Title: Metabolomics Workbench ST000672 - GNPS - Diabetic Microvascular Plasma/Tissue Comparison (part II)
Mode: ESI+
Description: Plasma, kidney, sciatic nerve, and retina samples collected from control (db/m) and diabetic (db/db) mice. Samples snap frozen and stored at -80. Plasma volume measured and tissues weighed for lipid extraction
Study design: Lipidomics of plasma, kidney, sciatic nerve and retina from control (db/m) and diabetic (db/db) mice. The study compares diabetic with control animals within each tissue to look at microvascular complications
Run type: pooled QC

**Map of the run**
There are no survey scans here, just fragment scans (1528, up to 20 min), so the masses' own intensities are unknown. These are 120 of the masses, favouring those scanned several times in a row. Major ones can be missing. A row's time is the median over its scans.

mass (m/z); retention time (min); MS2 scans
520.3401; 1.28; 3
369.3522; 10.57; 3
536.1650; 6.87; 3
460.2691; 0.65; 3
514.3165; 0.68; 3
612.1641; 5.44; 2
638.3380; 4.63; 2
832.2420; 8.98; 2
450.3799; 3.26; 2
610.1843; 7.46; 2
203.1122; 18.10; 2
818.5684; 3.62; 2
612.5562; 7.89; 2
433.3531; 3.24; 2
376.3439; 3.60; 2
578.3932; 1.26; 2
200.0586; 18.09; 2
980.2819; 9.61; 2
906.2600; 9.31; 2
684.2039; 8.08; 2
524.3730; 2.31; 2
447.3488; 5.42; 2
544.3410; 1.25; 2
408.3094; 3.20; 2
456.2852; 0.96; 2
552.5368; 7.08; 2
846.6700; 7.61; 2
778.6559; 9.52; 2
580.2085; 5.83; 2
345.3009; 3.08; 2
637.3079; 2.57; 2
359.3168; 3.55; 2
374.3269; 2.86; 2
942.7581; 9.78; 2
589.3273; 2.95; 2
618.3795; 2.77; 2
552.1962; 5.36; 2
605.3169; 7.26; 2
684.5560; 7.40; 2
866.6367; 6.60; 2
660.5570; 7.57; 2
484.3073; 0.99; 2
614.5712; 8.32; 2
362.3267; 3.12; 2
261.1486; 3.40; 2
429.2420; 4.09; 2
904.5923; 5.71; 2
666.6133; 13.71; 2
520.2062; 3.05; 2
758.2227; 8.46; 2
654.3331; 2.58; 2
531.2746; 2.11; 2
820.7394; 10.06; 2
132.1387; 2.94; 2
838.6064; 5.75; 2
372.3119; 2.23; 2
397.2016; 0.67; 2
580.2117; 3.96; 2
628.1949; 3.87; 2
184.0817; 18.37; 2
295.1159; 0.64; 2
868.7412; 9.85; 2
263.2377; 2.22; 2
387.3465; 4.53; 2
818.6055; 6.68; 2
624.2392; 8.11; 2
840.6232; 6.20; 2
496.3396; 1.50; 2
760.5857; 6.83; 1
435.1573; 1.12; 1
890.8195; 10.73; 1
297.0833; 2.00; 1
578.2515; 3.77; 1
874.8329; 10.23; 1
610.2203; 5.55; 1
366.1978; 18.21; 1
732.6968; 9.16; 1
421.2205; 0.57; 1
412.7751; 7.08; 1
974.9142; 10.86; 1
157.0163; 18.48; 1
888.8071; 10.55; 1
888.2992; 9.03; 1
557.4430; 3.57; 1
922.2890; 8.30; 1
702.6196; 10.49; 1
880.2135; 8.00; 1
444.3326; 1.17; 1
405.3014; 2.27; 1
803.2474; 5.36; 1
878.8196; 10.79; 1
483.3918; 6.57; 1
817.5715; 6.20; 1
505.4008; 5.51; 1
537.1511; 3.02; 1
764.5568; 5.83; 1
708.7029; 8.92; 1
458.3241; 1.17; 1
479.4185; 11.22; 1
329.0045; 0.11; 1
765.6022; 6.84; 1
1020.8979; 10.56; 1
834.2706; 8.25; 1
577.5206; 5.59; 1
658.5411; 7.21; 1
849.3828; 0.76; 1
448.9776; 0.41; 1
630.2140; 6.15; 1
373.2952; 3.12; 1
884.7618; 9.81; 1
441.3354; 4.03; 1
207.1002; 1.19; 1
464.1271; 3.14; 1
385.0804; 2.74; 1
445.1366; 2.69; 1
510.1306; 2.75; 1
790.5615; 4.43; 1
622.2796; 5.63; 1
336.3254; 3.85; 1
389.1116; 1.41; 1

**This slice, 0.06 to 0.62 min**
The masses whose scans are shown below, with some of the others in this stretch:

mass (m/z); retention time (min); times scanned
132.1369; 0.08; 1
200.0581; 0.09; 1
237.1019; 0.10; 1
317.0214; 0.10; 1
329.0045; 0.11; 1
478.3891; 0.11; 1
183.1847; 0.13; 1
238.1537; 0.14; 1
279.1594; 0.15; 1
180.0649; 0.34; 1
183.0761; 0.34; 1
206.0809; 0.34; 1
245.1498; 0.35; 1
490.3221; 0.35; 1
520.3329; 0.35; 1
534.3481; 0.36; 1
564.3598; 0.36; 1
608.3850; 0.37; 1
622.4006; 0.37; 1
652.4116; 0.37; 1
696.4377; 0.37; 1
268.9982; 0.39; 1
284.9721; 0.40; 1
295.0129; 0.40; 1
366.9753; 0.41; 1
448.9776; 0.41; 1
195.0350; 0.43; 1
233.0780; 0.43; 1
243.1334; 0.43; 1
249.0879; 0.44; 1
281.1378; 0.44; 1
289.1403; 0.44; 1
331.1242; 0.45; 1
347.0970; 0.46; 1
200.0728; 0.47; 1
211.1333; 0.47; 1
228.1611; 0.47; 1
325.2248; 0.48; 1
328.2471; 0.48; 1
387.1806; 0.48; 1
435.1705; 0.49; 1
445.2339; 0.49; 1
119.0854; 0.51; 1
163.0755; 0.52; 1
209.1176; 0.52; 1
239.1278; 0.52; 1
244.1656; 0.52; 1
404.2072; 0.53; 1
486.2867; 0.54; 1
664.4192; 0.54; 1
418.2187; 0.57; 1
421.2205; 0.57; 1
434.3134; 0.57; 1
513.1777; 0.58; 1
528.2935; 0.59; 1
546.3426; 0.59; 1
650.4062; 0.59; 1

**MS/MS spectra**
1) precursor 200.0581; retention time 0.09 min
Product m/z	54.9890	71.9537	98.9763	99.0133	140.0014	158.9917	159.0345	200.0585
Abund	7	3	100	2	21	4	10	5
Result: Reads as calcium adduct ion (CaC7H14NO3+). Confidence 0.58.

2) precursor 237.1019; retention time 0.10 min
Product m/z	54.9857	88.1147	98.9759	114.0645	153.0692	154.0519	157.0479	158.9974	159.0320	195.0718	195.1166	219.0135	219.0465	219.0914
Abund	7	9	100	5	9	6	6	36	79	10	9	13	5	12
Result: Likely metal adduct ion. Confidence 0.64.

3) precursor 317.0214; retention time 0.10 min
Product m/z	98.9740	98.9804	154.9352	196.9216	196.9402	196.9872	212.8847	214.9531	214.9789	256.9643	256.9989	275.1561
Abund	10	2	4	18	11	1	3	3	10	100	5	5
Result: Likely inorganic or metal-containing ion. Confidence 0.80.

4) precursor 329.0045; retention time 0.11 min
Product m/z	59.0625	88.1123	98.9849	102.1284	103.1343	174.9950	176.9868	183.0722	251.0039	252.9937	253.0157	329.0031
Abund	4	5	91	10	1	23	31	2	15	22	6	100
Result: Tentative composition C9H19Cl3O4P+. The selected precursor is its M+2 isotope peak.

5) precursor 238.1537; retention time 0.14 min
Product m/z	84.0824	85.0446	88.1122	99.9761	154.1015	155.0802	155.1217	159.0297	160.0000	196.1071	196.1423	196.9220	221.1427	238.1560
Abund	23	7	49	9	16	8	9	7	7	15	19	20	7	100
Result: Mass differences fit C3H6 to 196.1071. Small ions: 88.1122 C5H14N+.

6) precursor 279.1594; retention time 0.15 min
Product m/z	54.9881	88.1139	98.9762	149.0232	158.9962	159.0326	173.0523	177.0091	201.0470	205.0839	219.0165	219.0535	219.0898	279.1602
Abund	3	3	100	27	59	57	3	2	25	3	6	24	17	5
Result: Reads as calcium adduct ion (CaC10H27N2O4+). Confidence 0.73.

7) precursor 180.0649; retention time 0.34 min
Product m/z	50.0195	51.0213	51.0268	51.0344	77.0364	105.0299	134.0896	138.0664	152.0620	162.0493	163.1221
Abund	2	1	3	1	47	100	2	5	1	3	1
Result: Tentative composition C9H10NO3+. This scan alone may not settle the call. Some main peaks are unassigned, so the spectrum may be mixed.

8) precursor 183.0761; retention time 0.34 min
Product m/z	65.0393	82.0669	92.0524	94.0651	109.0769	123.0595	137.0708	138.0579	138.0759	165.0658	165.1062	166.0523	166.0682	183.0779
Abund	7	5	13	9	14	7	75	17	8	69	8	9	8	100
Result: Mass differences fit H2O to 165.0658, CH2O2 to 137.0708, C2H2O3 to 109.0769. Ranked ion formulas (unconfirmed): C8H11N2O3+, score 0.95. Top candidate: [M+H]+ of C8H10N2O3. Assuming C8H11N2O3+: assigned product ions: 165.0658 C8H9N2O2+, 137.0708 C7H9N2O+, 109.0769 C6H9N2+, 94.0651 C6H8N+, 65.0393 C5H5+.

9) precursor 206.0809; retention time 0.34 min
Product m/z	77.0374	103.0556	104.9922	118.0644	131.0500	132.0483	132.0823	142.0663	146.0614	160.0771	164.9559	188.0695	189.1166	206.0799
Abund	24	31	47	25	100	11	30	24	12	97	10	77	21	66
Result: Mass differences fit C2H5NO2 to 131.0500, C5H7NO3 to 77.0374. Small ions: 142.0663 C10H8N+, 132.0823 C9H10N+, 103.0556 C8H7+.

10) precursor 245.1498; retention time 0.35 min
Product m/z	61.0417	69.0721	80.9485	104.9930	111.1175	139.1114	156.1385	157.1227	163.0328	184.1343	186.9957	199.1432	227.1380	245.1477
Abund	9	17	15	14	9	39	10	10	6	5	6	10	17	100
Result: Small ions: 111.1175 C8H15+.

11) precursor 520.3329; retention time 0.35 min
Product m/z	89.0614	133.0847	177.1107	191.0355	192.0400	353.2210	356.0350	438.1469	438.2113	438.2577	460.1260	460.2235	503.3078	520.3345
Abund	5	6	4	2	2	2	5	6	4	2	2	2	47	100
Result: Likely undecaethylene glycol, OCCOCCOCCOCCOCCOCCOCCOCCOCCOCCOCCO (C22H46O12, [M+NH4]+). Confidence 0.79. Likely class: Organooxygen compounds. This scan alone may not settle the call.
Annotated peaks: 520.3345 C22H50NO12+ (precursor); 503.3078 C22H47O12+; 191.0355 C10H7O4+
Possible structures for C22H46O12 [M+NH4]+ (probability): undecaethylene glycol, OCCOCCOCCOCCOCCOCCOCCOCCOCCOCCOCCO 79%; other 21%

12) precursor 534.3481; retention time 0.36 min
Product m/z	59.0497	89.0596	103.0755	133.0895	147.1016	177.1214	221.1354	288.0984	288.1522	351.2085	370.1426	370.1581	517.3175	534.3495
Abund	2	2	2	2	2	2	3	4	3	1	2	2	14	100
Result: Composition C23H52NO12+; not identified further. This scan alone may not settle the call.

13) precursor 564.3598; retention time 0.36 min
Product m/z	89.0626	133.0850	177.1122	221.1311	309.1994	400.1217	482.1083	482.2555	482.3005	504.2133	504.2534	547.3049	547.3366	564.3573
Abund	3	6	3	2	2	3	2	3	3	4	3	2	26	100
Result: Tentatively dodecaethylene glycol, OCCOCCOCCOCCOCCOCCOCCOCCOCCOCCOCCOCCO (C24H50O13, [M+NH4]+). This scan alone may not settle the call. Confidence 0.59.
Annotated peaks: 564.3573 C24H54NO13+ (precursor); 547.3366 C24H51O13+; 482.3005 C22H44NO10+; 177.1122 C8H17O4+
Possible structures for C24H50O13 [M+NH4]+ (probability): dodecaethylene glycol, OCCOCCOCCOCCOCCOCCOCCOCCOCCOCCOCCOCCO 59%; other 41%

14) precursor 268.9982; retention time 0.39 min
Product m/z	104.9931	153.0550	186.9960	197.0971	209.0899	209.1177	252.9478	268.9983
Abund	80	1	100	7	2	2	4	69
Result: Reads as salt cluster ion (C6H9O6Na4+). This scan alone may not settle the call. Confidence 0.94.

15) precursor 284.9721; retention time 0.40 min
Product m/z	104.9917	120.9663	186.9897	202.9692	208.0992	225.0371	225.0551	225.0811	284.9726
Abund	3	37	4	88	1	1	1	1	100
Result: Likely inorganic or metal-containing ion. Confidence 0.80.

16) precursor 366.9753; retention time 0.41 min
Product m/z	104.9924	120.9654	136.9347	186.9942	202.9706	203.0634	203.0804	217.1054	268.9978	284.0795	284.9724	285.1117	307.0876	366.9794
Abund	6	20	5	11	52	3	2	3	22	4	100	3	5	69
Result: Likely inorganic or metal-containing ion. Confidence 0.80.

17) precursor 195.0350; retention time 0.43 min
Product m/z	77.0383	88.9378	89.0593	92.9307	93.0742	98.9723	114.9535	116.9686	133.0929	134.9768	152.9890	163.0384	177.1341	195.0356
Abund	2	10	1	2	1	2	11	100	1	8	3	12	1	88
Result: Likely inorganic or metal-containing ion. Confidence 0.80.

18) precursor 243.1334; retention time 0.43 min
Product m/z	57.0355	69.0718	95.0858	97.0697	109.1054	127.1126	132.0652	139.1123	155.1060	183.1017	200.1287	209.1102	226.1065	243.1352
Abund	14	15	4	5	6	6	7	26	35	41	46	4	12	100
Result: Ion C11H19N2O4+, likely [M+H]+ of C11H18N2O4; structure open. Confidence 0.72.
Annotated peaks: 243.1352 C11H19N2O4+ (precursor); 200.1287 C10H18NO3+; 183.1017 C10H15O3+; 139.1123 C9H15O+; 132.0652 C5H10NO3+; 127.1126 C8H15O+; 95.0858 C7H11+
Possible structures for C11H18N2O4 [M+H]+ (probability): 5-(2-hydroxyethyl)-5-pentyl-1,3-diazinane-2,4,6-trione, CCCCCC1(CCO)C(=O)NC(=O)NC1=O 11%; CC(C)CCC1(CCO)C(=O)NC(=O)NC1=O 9%; 3'-Hydroxypentobarbital, CCC1(C(C)CC(C)O)C(=O)NC(=O)NC1=O 7%; 5-ethyl-5-(5-hydroxypentan-2-yl)-1,3-diazinane-2,4,6-trione, CCC1(C(C)CCCO)C(=O)NC(=O)NC1=O 6%; other 67%

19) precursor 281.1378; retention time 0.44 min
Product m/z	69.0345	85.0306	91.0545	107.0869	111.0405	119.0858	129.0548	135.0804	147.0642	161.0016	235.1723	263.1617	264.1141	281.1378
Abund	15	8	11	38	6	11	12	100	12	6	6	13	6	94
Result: Mass differences fit C6H10O4 to 135.0804, C6H10O5 to 119.0858. Small ions: 119.0858 C9H11+, 107.0869 C8H11+, 91.0545 C7H7+, 69.0345 C4H5O+.

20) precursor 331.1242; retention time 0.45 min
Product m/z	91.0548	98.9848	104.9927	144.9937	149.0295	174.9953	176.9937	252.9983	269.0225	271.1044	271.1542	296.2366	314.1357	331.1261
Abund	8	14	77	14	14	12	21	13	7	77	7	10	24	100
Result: Mass differences fit C2H4O2 to 271.1044. Small ions: 91.0548 C7H7+.

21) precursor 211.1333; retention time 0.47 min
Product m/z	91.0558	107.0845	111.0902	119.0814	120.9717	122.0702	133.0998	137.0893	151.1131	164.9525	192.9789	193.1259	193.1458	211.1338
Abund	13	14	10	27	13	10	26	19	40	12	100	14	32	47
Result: Ion C12H19O3+, likely [M+H]+ of C12H18O3; structure open.

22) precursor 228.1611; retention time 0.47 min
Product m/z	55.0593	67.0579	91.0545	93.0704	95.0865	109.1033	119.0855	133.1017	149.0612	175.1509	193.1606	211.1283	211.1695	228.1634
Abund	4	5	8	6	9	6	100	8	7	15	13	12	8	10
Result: Appears at about the same time as scan 21, and together they fit one molecule, C12H18O3, as [M+H]+ there and [M+NH4]+ here. The ion is then C12H22NO3+.
Annotated peaks: 133.1017 C10H13+; 119.0855 C9H11+; 95.0865 C7H11+; 93.0704 C7H9+; 91.0545 C7H7+

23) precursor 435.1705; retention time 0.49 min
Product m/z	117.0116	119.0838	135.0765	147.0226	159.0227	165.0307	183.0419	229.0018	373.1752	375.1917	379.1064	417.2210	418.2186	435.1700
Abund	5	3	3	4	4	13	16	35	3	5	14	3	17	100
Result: Tentative composition C19H33O7P2+.

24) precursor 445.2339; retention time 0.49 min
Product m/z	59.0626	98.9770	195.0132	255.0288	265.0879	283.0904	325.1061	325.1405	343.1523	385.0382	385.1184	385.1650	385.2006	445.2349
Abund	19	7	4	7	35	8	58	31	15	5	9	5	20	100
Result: Composition C24H33N2O6+; not identified further. This ion alone may not settle the call.

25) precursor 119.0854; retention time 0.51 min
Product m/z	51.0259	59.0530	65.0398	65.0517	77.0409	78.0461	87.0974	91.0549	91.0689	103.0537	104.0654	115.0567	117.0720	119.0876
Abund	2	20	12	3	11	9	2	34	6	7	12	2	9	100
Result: Tentative composition C9H11+. May be an in-source fragment. Confidence 0.76.
Annotated peaks: 103.0537 C8H7+; 91.0549 C7H7+; 78.0461 C6H6+•; 65.0398 C5H5+

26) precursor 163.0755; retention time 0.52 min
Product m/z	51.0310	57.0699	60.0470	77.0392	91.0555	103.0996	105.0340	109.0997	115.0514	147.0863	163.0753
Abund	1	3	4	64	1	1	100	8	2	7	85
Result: Composition C10H11O2+; not identified further. Confidence 1.00.
Annotated peaks: 163.0753 C10H11O2+ (precursor); 105.0340 C7H5O+; 77.0392 C6H5+

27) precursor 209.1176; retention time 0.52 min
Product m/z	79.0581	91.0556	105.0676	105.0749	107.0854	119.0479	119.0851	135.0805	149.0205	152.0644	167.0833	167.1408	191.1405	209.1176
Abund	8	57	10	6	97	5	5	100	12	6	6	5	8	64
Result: Composition C12H17O3+; not identified further. Confidence 1.00.
Annotated peaks: 209.1176 C12H17O3+ (precursor); 135.0805 C9H11O+; 119.0851 C9H11+; 107.0854 C8H11+; 91.0556 C7H7+

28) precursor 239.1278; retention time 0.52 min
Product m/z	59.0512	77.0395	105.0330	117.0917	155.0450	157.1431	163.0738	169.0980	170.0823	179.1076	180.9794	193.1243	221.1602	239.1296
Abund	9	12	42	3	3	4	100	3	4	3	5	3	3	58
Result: Composition C13H19O4+; not identified further. This scan alone may not settle the call.

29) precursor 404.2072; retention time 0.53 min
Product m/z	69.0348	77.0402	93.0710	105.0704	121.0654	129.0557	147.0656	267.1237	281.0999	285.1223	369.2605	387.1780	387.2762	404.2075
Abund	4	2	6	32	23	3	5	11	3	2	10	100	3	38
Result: Ion C22H30NO6+, likely [M+NH4]+ of C22H26O6; structure open.

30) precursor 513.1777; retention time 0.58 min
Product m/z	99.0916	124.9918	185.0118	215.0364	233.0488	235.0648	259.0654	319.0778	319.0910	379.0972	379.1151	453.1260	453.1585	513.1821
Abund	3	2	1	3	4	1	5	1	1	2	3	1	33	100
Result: Mass differences fit C2H4O2 to 453.1585. Small ions: 99.0916 C5H11N2+.

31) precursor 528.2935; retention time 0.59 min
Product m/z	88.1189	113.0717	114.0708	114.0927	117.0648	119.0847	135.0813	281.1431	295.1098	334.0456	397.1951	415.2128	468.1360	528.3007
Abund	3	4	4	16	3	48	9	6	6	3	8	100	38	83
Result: Small ions: 135.0813 C9H11O+, 114.0927 C6H12NO+.

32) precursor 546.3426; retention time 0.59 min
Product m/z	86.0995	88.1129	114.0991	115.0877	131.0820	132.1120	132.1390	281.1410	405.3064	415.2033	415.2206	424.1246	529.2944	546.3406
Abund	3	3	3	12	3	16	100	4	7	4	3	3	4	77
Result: Small ions: 132.1390 C7H18NO+, 115.0877 C5H11N2O+.

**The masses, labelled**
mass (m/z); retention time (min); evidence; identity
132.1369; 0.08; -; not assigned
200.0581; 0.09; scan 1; probably a calcium adduct ion
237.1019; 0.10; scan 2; probably a metal adduct ion
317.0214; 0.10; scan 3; probably an inorganic or metal-containing ion
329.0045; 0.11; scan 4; perhaps an isotope peak of C9H19Cl3O4P+
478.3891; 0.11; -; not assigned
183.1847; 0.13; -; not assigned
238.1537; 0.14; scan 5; not assigned
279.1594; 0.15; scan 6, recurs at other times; probably a calcium adduct ion (perhaps background, or a peak's tail)
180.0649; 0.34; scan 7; tentatively C9H10NO3+ (the spectrum may be mixed)
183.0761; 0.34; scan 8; not assigned
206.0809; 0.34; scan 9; not assigned
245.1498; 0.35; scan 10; not assigned
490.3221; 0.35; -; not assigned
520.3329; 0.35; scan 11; likely undecaethylene glycol, C22H46O12 [M+NH4]+, usually a lab contaminant
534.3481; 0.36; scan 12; probably C23H52NO12+
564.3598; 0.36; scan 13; tentatively dodecaethylene glycol, C24H50O13 [M+NH4]+, usually a lab contaminant
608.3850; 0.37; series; likely an ethoxylated polymer, one of a series 44.026 Da apart in neutral mass
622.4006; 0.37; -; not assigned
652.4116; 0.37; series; likely an ethoxylated polymer, one of a series 44.026 Da apart in neutral mass
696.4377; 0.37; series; likely an ethoxylated polymer, one of a series 44.026 Da apart in neutral mass
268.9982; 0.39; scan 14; probably a salt cluster ion
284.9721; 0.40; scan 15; probably an inorganic or metal-containing ion
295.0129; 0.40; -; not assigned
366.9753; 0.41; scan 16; probably an inorganic or metal-containing ion
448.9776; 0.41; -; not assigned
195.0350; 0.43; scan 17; probably an inorganic or metal-containing ion
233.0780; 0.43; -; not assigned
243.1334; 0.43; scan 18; probably C11H18N2O4 [M+H]+
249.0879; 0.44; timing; probably [M+K]+ of the molecule that gives 211.1333 (C12H18O3)
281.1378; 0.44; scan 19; not assigned
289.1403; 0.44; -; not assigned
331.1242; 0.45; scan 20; not assigned
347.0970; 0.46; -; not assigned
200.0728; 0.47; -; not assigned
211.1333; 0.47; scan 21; probably C12H18O3 [M+H]+
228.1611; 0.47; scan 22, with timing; probably [M+NH4]+ of the molecule that gives 211.1333 (C12H18O3)
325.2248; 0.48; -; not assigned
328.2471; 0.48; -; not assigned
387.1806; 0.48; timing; probably [M+H]+ of the molecule that gives 404.2072 (C22H26O6)
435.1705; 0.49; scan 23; tentatively C19H33O7P2+
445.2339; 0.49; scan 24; probably C24H33N2O6+
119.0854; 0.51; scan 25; tentatively C9H11+
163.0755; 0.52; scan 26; C10H11O2+
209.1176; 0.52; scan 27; C12H17O3+
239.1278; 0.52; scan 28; probably C13H19O4+
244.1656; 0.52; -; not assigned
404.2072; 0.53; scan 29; probably C22H26O6 [M+NH4]+
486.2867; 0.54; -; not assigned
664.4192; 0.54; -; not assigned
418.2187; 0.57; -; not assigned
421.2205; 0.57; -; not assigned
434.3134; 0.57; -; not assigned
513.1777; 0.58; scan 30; not assigned
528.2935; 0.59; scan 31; not assigned
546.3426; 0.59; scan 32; not assigned
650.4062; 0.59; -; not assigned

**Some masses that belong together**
- At 0.47 min, 3 masses probably come from one molecule, C12H18O3: 211.1333 [M+H]+, 228.1611 [M+NH4]+ and 249.0879 [M+K]+.
- At 0.53 min, 2 masses probably come from one molecule, C22H26O6: 404.2072 [M+NH4]+ and 387.1806 [M+H]+.